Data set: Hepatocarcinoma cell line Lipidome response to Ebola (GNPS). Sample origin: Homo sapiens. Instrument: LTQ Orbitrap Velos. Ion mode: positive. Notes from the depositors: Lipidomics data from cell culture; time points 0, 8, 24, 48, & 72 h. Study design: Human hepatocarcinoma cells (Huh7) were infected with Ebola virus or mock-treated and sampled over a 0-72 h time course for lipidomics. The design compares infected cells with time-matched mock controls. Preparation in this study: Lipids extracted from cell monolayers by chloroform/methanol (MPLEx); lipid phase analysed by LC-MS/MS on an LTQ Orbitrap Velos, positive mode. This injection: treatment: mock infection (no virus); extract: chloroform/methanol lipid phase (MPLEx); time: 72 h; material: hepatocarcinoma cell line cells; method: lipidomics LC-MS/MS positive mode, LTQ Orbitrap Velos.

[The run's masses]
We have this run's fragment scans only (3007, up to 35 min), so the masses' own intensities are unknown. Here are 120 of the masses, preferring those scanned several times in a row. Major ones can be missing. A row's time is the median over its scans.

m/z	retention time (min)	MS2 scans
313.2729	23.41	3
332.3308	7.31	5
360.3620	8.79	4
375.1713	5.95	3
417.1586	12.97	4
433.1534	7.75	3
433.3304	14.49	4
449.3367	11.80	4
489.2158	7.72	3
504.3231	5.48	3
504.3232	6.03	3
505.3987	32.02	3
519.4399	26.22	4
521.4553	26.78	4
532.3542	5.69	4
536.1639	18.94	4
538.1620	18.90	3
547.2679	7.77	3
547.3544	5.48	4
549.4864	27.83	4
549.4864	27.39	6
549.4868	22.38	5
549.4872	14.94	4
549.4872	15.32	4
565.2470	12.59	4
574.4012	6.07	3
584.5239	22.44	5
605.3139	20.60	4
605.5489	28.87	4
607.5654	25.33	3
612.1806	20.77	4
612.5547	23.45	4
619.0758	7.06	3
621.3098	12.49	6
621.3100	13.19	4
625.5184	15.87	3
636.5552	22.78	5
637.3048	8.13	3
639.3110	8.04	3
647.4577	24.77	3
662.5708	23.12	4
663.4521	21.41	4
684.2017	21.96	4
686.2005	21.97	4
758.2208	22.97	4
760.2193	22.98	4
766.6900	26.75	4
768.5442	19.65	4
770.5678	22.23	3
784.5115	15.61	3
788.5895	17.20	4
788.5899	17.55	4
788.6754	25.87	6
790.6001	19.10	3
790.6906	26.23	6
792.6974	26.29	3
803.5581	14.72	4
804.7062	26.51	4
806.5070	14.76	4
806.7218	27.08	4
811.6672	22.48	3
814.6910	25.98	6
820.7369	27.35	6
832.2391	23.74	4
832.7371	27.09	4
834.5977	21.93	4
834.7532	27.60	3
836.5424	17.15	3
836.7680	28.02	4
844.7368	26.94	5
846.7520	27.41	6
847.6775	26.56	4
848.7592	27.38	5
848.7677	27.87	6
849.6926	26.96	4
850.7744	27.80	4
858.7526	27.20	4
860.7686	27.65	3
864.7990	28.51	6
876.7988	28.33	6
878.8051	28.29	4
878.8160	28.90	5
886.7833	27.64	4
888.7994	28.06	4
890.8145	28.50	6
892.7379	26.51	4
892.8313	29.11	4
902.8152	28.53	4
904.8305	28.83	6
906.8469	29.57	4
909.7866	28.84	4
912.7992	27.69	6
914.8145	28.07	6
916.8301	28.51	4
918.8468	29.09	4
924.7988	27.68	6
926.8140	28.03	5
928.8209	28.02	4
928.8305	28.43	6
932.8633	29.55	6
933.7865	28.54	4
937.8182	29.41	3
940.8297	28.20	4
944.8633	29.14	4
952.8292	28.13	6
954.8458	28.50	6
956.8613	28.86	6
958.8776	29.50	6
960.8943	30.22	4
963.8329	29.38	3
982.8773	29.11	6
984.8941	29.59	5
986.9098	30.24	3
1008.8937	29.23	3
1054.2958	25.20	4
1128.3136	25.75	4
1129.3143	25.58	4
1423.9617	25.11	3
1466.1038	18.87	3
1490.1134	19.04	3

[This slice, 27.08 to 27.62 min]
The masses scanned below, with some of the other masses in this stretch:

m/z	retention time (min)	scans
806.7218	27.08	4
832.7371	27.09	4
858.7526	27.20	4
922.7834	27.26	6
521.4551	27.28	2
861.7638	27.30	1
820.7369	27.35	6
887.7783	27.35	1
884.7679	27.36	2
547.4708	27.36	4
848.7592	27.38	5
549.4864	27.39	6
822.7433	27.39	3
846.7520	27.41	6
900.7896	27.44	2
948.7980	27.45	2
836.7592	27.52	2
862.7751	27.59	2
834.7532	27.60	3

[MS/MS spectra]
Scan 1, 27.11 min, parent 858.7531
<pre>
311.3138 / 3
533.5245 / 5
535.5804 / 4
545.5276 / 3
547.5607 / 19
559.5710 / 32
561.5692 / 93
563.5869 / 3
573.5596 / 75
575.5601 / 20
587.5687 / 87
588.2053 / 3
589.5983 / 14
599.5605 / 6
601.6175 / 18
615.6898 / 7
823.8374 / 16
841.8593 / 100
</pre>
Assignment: Assigned ions: 599.5605 C37H75O5+, 573.5596 C39H73O2+. Ion formula probably C54H100NO6+.

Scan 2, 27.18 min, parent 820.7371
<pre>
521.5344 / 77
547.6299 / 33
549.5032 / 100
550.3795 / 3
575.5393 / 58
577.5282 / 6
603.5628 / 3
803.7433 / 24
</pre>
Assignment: Ion formula probably C51H98NO6+.

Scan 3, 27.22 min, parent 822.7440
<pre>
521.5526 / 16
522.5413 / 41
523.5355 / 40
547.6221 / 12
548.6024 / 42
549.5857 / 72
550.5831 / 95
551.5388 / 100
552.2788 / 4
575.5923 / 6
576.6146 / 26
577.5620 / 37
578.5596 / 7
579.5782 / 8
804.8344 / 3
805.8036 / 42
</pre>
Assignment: Ion formula probably C51H98NO6+. The selected precursor is its M+2 isotope peak.

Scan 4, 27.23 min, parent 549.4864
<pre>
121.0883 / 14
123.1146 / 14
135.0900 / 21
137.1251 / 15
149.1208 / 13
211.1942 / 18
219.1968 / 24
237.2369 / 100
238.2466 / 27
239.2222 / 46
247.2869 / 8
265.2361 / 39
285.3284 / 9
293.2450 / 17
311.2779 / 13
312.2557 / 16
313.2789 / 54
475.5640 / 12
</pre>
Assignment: Ion formula probably C35H65O4+. A better scan would help confirm this.

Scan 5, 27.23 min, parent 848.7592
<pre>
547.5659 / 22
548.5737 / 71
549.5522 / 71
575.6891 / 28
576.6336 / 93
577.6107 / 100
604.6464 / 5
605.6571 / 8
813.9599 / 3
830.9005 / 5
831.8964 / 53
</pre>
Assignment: Ion formula C53H100NO6+; adduct and structure open. The selected precursor is its M+2 isotope peak.

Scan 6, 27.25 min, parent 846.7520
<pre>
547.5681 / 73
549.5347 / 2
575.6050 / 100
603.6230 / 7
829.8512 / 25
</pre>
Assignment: Ion formula C53H100NO6+; adduct and structure open. A better scan would help confirm this.

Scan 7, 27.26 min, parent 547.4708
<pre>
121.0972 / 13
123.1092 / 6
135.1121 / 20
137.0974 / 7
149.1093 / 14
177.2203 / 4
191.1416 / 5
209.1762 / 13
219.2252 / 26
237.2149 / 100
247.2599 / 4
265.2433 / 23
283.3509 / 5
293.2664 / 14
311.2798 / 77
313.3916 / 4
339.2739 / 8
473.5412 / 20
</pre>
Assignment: Ion formula probably C35H63O4+. Some main peaks are unassigned, so the spectrum may be mixed.

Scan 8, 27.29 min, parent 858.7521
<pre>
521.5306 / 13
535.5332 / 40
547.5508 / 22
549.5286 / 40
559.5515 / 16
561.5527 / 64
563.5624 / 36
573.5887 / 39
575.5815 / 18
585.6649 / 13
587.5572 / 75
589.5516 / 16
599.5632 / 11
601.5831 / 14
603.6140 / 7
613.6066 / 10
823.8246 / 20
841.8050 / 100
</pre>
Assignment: Ion formula probably C54H100NO6+.

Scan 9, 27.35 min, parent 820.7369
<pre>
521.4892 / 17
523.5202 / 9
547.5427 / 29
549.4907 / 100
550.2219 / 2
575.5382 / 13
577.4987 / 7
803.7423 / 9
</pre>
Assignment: Ion formula probably C51H98NO6+.

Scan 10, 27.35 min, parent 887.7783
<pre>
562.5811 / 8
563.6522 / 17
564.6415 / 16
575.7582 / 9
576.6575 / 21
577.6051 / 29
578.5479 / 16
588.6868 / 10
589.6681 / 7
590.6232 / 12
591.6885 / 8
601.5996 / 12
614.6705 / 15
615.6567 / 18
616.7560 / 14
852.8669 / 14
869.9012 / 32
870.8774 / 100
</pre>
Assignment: Ion formula probably C55H103N2O6+. This ion alone may not settle the call.

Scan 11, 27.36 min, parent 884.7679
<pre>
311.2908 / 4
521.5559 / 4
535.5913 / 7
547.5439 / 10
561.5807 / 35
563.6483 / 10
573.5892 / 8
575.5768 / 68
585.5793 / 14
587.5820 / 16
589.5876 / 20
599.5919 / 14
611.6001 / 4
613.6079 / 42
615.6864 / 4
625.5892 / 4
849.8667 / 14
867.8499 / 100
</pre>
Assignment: Ion formula probably C56H102NO6+.

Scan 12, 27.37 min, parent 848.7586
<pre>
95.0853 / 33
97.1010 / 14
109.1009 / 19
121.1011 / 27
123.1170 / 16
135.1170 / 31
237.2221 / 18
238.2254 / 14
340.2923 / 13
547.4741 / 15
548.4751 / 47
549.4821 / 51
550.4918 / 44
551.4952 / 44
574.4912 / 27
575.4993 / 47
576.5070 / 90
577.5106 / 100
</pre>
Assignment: Ion formula probably C53H100NO6+. The selected precursor is its M+2 isotope peak.

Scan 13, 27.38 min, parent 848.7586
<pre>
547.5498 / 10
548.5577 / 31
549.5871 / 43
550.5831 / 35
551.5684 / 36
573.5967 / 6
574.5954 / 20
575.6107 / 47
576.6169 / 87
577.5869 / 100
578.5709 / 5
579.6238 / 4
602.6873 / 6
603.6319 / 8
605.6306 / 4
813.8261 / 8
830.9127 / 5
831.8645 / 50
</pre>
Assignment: Ion formula C53H100NO6+; adduct and structure open. The selected precursor is its M+2 isotope peak.

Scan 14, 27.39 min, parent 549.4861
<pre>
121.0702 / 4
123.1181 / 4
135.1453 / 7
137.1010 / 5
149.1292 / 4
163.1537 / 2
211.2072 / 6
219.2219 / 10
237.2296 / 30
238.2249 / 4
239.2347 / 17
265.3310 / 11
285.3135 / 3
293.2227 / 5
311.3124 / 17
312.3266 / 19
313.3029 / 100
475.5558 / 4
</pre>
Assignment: Ion formula C35H65O4+; adduct and structure open. A better scan would help confirm this. Some main peaks are unassigned, so the spectrum may be mixed.

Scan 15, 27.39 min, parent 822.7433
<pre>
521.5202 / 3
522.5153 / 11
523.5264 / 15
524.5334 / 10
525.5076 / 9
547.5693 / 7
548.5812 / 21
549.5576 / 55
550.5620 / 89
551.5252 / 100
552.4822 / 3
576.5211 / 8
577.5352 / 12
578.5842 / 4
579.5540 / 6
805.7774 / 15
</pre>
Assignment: Ion formula probably C51H98NO6+. The selected precursor is its M+2 isotope peak.

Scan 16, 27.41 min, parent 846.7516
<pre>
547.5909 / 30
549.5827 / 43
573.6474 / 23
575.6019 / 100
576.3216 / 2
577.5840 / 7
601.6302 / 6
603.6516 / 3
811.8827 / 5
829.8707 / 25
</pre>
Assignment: Ion formula probably C53H100NO6+. A better scan would help confirm this.

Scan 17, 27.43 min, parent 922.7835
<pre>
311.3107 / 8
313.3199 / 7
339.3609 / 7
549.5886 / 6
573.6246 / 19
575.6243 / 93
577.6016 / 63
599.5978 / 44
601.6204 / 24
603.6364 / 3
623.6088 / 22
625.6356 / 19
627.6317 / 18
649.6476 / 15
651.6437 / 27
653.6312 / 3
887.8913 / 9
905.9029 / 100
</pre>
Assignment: Peaks explained: 651.6437 C46H83O+, 649.6476 C43H85O3+, 599.5978 C38H79O4+. Ion formula probably C59H104NO6+.

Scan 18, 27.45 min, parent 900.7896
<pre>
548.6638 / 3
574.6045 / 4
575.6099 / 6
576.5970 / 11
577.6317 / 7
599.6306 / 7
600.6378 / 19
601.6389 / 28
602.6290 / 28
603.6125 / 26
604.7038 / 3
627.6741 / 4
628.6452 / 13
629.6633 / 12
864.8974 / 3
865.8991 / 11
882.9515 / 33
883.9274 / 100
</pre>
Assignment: Ion formula probably C57H104NO6+. The selected precursor is its M+2 isotope peak.

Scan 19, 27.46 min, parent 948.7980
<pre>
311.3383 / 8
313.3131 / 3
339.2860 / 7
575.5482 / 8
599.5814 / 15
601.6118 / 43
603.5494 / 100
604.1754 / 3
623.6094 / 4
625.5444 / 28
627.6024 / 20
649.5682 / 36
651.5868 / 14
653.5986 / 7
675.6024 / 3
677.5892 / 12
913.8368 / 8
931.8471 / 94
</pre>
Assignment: Assigned ions: 677.5892 C46H77O3+, 603.5494 C43H71O+. Ion formula probably C61H106NO6+.

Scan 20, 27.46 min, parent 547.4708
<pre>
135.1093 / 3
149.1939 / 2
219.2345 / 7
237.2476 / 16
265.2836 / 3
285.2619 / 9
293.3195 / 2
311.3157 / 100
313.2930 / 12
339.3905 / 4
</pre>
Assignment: Ion formula C35H63O4+; adduct and structure open. A better scan would help confirm this.

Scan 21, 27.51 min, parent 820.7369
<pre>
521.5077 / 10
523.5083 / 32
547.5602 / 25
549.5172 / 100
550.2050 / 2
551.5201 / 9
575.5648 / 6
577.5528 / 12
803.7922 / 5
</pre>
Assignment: Ion formula C51H98NO6+; adduct and structure open. A better scan would help confirm this. Some main peaks are unassigned, so the spectrum may be mixed.

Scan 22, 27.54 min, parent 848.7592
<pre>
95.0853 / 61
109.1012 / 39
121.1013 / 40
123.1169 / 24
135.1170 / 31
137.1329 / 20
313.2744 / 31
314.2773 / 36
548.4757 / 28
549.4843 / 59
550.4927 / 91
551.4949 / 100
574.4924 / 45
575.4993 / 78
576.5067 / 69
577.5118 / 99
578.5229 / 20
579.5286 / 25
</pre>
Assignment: Ion formula C53H100NO6+; adduct and structure open. The selected precursor is its M+2 isotope peak.

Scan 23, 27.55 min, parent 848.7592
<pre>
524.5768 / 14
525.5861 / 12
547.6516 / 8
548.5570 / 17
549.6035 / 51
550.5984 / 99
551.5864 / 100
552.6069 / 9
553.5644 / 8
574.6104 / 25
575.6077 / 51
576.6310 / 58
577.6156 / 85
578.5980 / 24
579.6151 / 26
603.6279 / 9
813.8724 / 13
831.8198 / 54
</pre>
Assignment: Ion formula probably C53H100NO6+. The selected precursor is its M+2 isotope peak.

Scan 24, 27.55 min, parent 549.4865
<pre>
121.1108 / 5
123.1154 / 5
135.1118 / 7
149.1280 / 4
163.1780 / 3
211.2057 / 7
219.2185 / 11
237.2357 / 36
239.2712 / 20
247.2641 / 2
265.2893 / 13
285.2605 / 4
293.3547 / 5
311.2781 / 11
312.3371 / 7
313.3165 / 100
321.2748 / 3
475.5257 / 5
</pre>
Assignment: Fragments: 265.2893 C19H37+, 211.2057 C14H27O+. Ion formula probably C35H65O4+.

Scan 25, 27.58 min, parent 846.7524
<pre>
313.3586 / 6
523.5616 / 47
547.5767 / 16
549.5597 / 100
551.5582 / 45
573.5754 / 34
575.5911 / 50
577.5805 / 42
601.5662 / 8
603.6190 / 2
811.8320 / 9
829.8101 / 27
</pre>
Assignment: Ion formula probably C53H100NO6+.

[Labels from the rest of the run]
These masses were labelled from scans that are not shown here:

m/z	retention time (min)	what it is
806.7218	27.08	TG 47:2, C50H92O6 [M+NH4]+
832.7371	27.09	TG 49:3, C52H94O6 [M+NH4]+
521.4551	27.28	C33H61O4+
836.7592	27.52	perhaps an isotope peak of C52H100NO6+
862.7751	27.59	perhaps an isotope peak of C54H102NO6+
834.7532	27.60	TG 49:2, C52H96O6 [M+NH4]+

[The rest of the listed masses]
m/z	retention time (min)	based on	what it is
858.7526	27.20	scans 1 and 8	tentatively C54H100NO6+
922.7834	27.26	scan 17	tentatively C59H104NO6+
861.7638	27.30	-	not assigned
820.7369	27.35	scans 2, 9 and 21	tentatively C51H98NO6+
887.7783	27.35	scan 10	tentatively C55H103N2O6+
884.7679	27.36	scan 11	tentatively C56H102NO6+
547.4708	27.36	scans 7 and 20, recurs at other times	tentatively C35H63O4+ (the spectrum may be mixed) (perhaps background, or a peak's tail)
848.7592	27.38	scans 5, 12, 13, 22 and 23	perhaps an isotope peak of C53H100NO6+
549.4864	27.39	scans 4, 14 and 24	tentatively C35H65O4+
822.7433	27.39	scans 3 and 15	perhaps an isotope peak of C51H98NO6+
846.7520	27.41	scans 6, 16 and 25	probably C53H100NO6+
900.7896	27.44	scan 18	perhaps an isotope peak of C57H104NO6+
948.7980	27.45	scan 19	tentatively C61H106NO6+